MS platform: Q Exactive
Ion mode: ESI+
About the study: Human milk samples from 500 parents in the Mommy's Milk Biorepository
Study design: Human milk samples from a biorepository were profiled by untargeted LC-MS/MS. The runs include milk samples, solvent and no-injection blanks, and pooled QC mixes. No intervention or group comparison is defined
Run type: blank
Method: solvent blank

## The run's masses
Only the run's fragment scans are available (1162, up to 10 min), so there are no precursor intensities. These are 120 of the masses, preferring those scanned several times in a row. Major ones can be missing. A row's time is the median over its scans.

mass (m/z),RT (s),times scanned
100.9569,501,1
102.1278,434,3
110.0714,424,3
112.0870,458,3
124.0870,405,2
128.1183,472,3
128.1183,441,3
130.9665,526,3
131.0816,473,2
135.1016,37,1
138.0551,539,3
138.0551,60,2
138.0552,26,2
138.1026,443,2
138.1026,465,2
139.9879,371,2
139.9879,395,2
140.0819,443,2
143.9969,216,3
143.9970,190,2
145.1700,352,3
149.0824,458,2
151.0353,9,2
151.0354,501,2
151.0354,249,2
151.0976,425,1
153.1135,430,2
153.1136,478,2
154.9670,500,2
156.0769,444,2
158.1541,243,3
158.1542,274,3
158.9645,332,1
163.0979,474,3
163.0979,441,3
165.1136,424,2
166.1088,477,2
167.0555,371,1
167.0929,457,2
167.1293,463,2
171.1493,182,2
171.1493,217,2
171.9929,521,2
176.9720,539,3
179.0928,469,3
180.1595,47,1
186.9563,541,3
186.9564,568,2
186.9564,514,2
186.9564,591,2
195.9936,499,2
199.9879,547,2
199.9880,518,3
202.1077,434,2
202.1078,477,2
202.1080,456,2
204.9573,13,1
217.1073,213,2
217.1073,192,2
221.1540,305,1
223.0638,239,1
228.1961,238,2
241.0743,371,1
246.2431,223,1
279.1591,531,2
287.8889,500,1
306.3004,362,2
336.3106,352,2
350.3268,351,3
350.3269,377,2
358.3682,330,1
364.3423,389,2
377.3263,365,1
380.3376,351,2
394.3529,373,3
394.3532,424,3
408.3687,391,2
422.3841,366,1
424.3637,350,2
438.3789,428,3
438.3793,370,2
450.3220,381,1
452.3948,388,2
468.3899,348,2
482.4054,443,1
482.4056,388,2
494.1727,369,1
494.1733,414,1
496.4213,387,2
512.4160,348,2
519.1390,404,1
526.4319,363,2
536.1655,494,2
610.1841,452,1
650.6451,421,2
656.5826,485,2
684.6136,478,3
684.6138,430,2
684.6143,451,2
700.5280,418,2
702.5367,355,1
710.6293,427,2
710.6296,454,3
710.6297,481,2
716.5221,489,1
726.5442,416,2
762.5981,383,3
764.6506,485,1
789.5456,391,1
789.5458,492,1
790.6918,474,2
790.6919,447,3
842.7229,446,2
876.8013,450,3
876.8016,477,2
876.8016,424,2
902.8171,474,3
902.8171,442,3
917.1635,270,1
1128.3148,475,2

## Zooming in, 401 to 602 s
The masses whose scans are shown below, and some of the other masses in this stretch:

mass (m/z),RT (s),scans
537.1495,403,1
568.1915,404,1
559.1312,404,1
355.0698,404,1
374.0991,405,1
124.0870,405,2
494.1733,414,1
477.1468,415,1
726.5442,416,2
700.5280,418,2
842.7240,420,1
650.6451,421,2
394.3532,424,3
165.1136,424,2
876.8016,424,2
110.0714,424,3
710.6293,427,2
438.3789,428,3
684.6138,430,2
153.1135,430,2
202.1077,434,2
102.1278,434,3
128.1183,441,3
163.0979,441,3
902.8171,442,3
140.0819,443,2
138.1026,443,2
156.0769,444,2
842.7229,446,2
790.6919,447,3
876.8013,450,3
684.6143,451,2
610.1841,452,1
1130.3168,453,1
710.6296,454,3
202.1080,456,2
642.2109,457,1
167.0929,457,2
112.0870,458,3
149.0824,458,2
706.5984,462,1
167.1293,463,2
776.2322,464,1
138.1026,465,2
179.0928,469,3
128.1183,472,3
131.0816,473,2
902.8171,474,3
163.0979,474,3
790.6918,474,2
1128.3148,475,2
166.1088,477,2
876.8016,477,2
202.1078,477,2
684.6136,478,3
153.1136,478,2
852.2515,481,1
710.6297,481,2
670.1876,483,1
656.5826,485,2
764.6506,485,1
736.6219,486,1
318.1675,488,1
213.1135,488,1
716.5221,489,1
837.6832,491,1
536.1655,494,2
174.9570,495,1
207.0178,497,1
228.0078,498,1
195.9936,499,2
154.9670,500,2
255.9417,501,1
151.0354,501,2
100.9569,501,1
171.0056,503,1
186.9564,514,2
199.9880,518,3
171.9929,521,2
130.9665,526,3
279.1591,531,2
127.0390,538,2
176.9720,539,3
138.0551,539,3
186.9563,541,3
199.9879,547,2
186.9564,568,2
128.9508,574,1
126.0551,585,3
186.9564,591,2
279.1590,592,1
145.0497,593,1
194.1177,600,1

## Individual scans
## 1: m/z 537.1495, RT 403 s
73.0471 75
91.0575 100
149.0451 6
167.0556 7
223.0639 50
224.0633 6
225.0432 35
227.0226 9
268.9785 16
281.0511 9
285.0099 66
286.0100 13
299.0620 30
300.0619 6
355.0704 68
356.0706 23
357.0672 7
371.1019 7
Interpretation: Likely siloxane background ion. (p = 0.95)

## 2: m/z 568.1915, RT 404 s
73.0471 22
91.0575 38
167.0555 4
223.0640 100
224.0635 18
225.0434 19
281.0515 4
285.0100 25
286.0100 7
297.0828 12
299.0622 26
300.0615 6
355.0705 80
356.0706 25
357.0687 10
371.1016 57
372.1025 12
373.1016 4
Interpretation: Likely siloxane background ion. (p = 0.95)

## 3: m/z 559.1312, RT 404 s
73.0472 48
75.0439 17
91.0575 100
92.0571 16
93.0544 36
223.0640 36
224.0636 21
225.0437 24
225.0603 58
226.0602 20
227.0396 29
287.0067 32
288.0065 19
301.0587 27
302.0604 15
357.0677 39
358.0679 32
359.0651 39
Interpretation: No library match. Formula: undetermined. Small ions: 93.0544 C3H9O3+, 75.0439 C3H7O2+.

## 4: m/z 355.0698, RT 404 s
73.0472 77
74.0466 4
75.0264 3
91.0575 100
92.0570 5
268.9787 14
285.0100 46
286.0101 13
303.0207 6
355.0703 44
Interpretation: Likely siloxane background ion. (p = 0.95)

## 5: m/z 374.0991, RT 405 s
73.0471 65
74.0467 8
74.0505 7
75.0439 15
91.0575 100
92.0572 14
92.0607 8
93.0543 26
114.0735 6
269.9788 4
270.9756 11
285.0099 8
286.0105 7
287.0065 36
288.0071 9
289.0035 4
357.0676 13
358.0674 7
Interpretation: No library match. Formula: undetermined. Small ions: 93.0543 C3H9O3+, 75.0439 C3H7O2+.

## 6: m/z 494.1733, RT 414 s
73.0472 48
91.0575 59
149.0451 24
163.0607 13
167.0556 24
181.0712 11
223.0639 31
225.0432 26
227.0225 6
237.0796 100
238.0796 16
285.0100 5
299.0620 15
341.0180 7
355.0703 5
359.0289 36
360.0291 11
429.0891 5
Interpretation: Likely siloxane background ion. (p = 0.95)

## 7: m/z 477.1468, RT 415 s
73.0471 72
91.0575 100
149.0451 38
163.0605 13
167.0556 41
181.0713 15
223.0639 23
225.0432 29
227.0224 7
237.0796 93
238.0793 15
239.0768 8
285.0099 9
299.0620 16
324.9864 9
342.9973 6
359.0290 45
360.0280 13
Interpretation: Likely siloxane background ion. (p = 0.95)

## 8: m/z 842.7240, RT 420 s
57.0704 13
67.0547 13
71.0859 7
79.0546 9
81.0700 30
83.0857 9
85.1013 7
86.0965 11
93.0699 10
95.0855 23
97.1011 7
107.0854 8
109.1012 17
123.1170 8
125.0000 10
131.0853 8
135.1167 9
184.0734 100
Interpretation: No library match. Formula: undetermined. Small ions: 135.1167 C10H15+, 131.0853 C10H11+, 123.1170 C9H15+, 109.1012 C8H13+, 107.0854 C8H11+, 97.1011 C7H13+, 95.0855 C7H11+, 93.0699 C7H9+, 86.0965 C5H12N+, 85.1013 C6H13+, 83.0857 C6H11+, 81.0700 C6H9+, 79.0546 C6H7+, 71.0859 C5H11+, 67.0547 C5H7+, 57.0704 C4H9+.

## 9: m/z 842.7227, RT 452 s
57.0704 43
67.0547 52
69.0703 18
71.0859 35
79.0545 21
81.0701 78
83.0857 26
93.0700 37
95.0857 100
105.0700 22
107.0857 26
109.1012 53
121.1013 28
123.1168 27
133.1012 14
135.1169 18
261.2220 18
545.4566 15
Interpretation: Ion formula probably C53H96NO6+.
Peak formulas, by exact mass:
- m/z 545.4566 C35H61O4+
- m/z 261.2220 C18H29O+
- m/z 135.1169 C10H15+
- m/z 133.1012 C10H13+
- m/z 123.1168 C9H15+
- m/z 121.1013 C9H13+
- m/z 109.1012 C8H13+
- m/z 107.0857 C8H11+
- m/z 105.0700 C8H9+
- m/z 95.0857 C7H11+
- m/z 93.0700 C7H9+
- m/z 83.0857 C6H11+
- m/z 81.0701 C6H9+
- m/z 79.0545 C6H7+
- m/z 71.0859 C5H11+
- m/z 69.0703 C5H9+
- m/z 67.0547 C5H7+
- m/z 57.0704 C4H9+

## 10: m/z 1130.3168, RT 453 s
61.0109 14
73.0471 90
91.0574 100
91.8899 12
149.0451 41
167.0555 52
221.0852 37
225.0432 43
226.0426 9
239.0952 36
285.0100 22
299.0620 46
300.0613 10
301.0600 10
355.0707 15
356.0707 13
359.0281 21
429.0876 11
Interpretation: Likely siloxane background ion. (p = 0.95)

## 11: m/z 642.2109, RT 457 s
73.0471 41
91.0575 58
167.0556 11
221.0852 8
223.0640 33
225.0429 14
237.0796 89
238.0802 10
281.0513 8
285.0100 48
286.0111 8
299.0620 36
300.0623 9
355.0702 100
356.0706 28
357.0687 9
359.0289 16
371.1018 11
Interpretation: Likely siloxane background ion. (p = 0.95)

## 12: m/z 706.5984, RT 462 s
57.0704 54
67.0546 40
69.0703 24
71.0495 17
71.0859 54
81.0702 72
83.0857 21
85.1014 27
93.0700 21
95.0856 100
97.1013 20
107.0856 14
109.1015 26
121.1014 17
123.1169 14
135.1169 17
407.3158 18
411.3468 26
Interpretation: Likely formula C43H76O6 ([M+NH4]+, ion C43H80NO6+). (p = 0.97). Likely class: Glycerolipids.
Peak formulas, by exact mass:
- m/z 411.3468 C25H47O4+
- m/z 407.3158 C25H43O4+
- m/z 135.1169 C10H15+
- m/z 123.1169 C9H15+
- m/z 121.1014 C9H13+
- m/z 109.1015 C8H13+
- m/z 107.0856 C8H11+
- m/z 97.1013 C7H13+
- m/z 95.0856 C7H11+
- m/z 93.0700 C7H9+
- m/z 85.1014 C6H13+
- m/z 83.0857 C6H11+
- m/z 81.0702 C6H9+
- m/z 71.0859 C5H11+
- m/z 71.0495 C4H7O+
- m/z 69.0703 C5H9+
- m/z 67.0546 C5H7+
- m/z 57.0704 C4H9+

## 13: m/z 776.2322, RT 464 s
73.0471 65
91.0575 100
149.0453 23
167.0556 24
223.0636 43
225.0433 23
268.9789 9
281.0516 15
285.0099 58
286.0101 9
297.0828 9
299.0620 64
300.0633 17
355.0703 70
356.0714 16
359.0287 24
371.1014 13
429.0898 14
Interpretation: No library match. Formula: undetermined.

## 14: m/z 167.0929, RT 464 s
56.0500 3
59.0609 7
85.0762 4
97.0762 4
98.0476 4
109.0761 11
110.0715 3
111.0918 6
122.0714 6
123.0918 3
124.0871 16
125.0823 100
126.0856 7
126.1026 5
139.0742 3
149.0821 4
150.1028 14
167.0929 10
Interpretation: Likely formula C7H10N4O ([M+H]+, ion C7H11N4O+). (p = 0.89).
Structure candidates for C7H10N4O [M+H]+, most likely first:
- CC(=O)Nc1nc(C)nc(C)n1 (in silico): 0.09
- CC(=O)Nc1nnc(C)c(C)n1 (in silico): 0.05
- N-(4-amino-2-methylpyrimidin-5-yl)acetamide, CC(=O)Nc1cnc(C)nc1N: 0.04
- something else: 0.82
Peak formulas, by exact mass:
- m/z 167.0929 precursor
- m/z 149.0821 C7H9N4+ loss of H2O
- m/z 125.0823 C5H9N4+ loss of C2H2O
- m/z 124.0871 C6H10N3+ loss of HNCO
- m/z 122.0714 C6H8N3+ loss of CH3NO
- m/z 111.0918 C6H11N2+ loss of CN2O
- m/z 109.0761 C6H9N2+ loss of CH2N2O
- m/z 85.0762 C4H9N2+ loss of C3H2N2O
- m/z 59.0609 C2H7N2+ loss of C5H4N2O

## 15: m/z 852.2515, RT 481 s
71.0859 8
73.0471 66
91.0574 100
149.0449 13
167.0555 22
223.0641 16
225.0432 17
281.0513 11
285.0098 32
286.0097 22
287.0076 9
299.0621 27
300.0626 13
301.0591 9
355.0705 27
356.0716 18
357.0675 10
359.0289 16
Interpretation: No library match. Formula: undetermined. Small ions: 149.0449 C5H9O5+, 71.0859 C5H11+.

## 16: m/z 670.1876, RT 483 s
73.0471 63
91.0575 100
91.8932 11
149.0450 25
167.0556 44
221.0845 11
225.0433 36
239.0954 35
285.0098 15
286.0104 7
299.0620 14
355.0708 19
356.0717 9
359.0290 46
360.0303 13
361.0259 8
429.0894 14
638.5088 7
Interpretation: Likely siloxane background ion. (p = 0.95)

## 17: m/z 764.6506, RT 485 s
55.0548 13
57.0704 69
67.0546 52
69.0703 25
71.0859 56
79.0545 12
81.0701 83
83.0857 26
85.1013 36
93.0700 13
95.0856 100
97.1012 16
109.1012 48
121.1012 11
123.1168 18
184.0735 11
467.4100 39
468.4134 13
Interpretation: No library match. Formula: undetermined. Small ions: 123.1168 C9H15+, 121.1012 C9H13+, 109.1012 C8H13+, 97.1012 C7H13+, 95.0856 C7H11+, 93.0700 C7H9+, 85.1013 C6H13+, 83.0857 C6H11+, 81.0701 C6H9+, 79.0545 C6H7+, 71.0859 C5H11+, 69.0703 C5H9+, 67.0546 C5H7+, 57.0704 C4H9+, 55.0548 C4H7+.

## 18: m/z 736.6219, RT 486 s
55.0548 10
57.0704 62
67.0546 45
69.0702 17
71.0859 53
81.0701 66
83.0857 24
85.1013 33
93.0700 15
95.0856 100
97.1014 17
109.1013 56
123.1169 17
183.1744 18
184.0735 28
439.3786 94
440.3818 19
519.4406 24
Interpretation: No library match. Tentative formulas, best first: C48H82NO4+ 0.10. Small ions: 123.1169 C9H15+, 109.1013 C8H13+, 97.1014 C7H13+, 95.0856 C7H11+, 93.0700 C7H9+, 85.1013 C6H13+, 83.0857 C6H11+, 81.0701 C6H9+, 71.0859 C5H11+, 69.0702 C5H9+, 67.0546 C5H7+, 57.0704 C4H9+, 55.0548 C4H7+.

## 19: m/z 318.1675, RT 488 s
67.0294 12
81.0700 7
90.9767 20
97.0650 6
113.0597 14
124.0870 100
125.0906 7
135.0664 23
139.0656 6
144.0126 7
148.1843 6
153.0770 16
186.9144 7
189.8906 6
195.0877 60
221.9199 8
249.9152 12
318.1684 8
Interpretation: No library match. Tentative formulas, best first: C14H20N7O2+ 0.32. Small ions: 135.0664 C6H7N4+, 124.0870 C6H10N3+, 113.0597 C6H9O2+, 97.0650 C6H9O+, 81.0700 C6H9+, 67.0294 C3H3N2+.

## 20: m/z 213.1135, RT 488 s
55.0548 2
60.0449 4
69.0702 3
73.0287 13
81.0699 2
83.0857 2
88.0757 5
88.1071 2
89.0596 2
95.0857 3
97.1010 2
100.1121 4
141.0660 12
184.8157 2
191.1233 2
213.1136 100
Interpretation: Ion formula probably C12H13N4+. Another ion of the same compound would help confirm this.

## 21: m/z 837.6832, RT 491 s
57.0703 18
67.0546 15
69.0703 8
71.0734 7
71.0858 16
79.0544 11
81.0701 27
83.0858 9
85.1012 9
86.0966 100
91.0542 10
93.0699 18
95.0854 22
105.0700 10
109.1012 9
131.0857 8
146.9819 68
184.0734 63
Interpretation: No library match. Formula: undetermined. Small ions: 131.0857 C10H11+, 109.1012 C8H13+, 105.0700 C8H9+, 95.0854 C7H11+, 93.0699 C7H9+, 91.0542 C7H7+, 86.0966 C5H12N+, 85.1012 C6H13+, 83.0858 C6H11+, 81.0701 C6H9+, 79.0544 C6H7+, 71.0858 C5H11+, 69.0703 C5H9+, 67.0546 C5H7+, 57.0703 C4H9+.

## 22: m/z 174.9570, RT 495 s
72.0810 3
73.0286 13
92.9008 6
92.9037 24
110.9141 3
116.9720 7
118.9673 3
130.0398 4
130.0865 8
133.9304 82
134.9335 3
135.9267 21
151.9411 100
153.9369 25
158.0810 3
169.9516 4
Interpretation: Likely inorganic or metal-containing ion. (p = 0.80)

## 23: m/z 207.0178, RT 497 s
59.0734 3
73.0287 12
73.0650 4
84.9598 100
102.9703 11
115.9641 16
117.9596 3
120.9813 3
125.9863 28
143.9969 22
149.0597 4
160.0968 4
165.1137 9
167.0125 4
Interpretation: Likely inorganic or metal-containing ion. (p = 0.80)

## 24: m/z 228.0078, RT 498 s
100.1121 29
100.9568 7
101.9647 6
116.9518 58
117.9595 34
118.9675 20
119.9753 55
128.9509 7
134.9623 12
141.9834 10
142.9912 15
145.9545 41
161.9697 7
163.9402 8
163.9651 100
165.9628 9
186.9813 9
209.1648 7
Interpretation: Likely inorganic or metal-containing ion. (p = 0.80)

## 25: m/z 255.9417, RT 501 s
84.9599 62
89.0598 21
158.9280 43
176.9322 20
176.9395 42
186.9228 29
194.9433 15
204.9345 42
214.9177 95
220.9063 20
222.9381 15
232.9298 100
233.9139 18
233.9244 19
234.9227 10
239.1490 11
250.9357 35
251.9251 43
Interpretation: Likely inorganic or metal-containing ion. (p = 0.80)

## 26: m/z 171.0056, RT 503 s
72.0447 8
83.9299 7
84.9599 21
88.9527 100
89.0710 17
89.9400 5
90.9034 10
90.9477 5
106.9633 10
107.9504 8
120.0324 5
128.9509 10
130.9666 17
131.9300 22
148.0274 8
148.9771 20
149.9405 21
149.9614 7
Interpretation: Likely inorganic or metal-containing ion. (p = 0.80)

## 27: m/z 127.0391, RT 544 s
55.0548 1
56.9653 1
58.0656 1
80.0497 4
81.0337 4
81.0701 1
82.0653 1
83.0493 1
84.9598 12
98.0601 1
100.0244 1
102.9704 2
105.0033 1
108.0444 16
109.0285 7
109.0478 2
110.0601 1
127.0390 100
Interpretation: Ion formula C6H7O3+; adduct and structure open.

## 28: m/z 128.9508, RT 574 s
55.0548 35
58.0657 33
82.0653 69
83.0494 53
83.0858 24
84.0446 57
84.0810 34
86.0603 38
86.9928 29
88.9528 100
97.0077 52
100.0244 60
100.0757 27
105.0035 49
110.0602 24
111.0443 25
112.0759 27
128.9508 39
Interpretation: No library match. Formula: undetermined.

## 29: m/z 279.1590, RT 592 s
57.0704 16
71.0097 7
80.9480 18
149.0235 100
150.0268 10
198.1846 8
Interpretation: Likely formula C16H22O4 ([M+H]+, ion C16H23O4+). (p = 0.99).
Peak formulas, by exact mass:
- m/z 149.0235 C8H5O3+ loss of C8H18O
- m/z 57.0704 C4H9+

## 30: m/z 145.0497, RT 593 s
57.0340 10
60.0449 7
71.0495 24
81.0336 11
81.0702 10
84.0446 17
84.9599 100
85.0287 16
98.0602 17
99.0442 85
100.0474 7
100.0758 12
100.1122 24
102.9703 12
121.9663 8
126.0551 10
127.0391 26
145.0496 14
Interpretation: Ion formula C6H9O4+; adduct and structure open.

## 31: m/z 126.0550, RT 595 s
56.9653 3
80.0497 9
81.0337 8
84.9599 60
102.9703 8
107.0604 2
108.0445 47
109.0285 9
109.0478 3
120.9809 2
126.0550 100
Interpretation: Likely formula C6H7NO2 ([M+H]+, ion C6H8NO2+). (p = 0.96). Likely class: Phenols.
Structure candidates for C6H7NO2 [M+H]+, most likely first:
- 4-aminobenzene-1,3-diol, Nc1ccc(O)cc1O: 0.07
- 4-Aminocatechol, Nc1ccc(O)c(O)c1: 0.07
- 3-aminobenzene-1,2-diol, Nc1cccc(O)c1O: 0.07
- 2-aminobenzene-1,3-diol, Nc1c(O)cccc1O: 0.05
- aminohydroquinone, Nc1cc(O)ccc1O: 0.04
- something else: 0.70
Peak formulas, by exact mass:
- m/z 126.0550 precursor
- m/z 109.0285 C6H5O2+ loss of NH3
- m/z 108.0445 C6H6NO+ loss of H2O
- m/z 81.0337 C5H5O+ loss of CH3NO
- m/z 80.0497 C5H6N+ loss of CH2O2

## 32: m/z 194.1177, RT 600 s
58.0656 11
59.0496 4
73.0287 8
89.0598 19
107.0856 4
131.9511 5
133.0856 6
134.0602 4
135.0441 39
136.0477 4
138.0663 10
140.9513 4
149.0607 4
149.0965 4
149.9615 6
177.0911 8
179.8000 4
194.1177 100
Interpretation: Likely formula C11H15NO2 ([M+H]+, ion C11H16NO2+). (p = 0.84).
Peak formulas, by exact mass:
- m/z 194.1177 precursor
- m/z 177.0911 C11H13O2+ loss of NH3
- m/z 149.0965 C10H13O+ loss of CH3NO
- m/z 149.0607 C9H9O2+ loss of C2H7N
- m/z 135.0441 C8H7O2+ loss of C3H9N
- m/z 134.0602 C8H8NO+ loss of C3H8O
- m/z 107.0856 C8H11+ loss of C3H5NO2
- m/z 73.0287 C3H5O2+ loss of C8H11N
- m/z 59.0496 C3H7O+ loss of C8H9NO
- m/z 58.0656 C3H8N+ loss of C8H8O2

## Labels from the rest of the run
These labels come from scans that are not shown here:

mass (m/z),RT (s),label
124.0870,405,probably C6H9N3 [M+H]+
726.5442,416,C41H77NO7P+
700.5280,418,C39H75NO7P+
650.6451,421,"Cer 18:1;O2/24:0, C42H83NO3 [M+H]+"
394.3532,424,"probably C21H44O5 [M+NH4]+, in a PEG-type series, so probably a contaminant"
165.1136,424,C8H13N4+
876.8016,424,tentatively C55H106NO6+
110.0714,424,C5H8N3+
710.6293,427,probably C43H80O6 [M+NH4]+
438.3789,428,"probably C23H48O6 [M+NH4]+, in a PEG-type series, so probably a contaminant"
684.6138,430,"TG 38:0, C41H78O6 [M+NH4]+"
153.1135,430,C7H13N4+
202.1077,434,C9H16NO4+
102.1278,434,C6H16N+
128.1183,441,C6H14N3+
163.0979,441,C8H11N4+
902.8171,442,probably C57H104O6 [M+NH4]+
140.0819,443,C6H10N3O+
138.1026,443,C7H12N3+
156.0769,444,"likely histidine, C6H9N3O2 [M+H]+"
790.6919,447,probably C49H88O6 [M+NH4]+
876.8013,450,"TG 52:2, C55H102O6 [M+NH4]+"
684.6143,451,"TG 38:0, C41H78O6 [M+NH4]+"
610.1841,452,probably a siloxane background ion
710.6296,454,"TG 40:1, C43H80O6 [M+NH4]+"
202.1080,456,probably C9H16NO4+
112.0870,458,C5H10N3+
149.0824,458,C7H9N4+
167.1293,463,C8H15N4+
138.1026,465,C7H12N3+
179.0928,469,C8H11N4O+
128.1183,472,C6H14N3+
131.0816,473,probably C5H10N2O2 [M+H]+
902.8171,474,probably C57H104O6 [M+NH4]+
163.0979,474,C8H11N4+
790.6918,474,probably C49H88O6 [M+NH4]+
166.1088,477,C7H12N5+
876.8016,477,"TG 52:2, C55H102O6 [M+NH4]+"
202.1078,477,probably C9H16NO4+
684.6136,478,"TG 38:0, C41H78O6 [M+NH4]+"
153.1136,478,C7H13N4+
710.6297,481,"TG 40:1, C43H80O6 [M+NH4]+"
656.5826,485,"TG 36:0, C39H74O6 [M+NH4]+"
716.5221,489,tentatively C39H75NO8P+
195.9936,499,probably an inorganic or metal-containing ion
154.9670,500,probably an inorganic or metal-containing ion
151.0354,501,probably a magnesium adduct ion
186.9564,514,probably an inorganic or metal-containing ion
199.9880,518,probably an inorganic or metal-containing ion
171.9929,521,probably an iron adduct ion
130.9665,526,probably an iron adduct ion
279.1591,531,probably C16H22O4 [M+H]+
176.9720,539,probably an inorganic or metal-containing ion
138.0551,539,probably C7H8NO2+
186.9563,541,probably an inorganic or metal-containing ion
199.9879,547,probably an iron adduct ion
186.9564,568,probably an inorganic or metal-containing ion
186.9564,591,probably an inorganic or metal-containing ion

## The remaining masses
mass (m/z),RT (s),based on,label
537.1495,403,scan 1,probably a siloxane background ion
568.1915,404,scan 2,probably a siloxane background ion
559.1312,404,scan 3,not assigned
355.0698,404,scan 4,probably a siloxane background ion
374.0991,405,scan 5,not assigned
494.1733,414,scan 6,probably a siloxane background ion
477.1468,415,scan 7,probably a siloxane background ion
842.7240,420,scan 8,not assigned
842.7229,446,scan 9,tentatively C53H96NO6+
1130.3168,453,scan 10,probably a siloxane background ion
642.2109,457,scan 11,probably a siloxane background ion
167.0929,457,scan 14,probably C7H10N4O [M+H]+
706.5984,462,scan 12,probably C43H76O6 [M+NH4]+
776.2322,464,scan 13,not assigned
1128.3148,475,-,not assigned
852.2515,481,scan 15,not assigned
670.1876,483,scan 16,probably a siloxane background ion
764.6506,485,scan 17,not assigned
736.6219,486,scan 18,not assigned
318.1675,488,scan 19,not assigned
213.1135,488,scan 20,tentatively C12H13N4+
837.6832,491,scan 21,not assigned
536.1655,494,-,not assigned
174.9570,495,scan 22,probably an inorganic or metal-containing ion
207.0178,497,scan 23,probably an inorganic or metal-containing ion
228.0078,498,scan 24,probably an inorganic or metal-containing ion
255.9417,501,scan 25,probably an inorganic or metal-containing ion
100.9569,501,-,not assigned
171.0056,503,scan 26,probably an inorganic or metal-containing ion
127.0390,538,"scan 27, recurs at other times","probably C6H7O3+ (perhaps background, or a peak's tail)"
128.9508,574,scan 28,not assigned
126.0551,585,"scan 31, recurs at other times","probably C6H7NO2 [M+H]+ (perhaps background, or a peak's tail)"
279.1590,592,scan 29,probably C16H22O4 [M+H]+
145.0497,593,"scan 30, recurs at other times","probably C6H9O4+ (perhaps background, or a peak's tail)"
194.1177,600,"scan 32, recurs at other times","probably C11H15NO2 [M+H]+ (perhaps background, or a peak's tail)"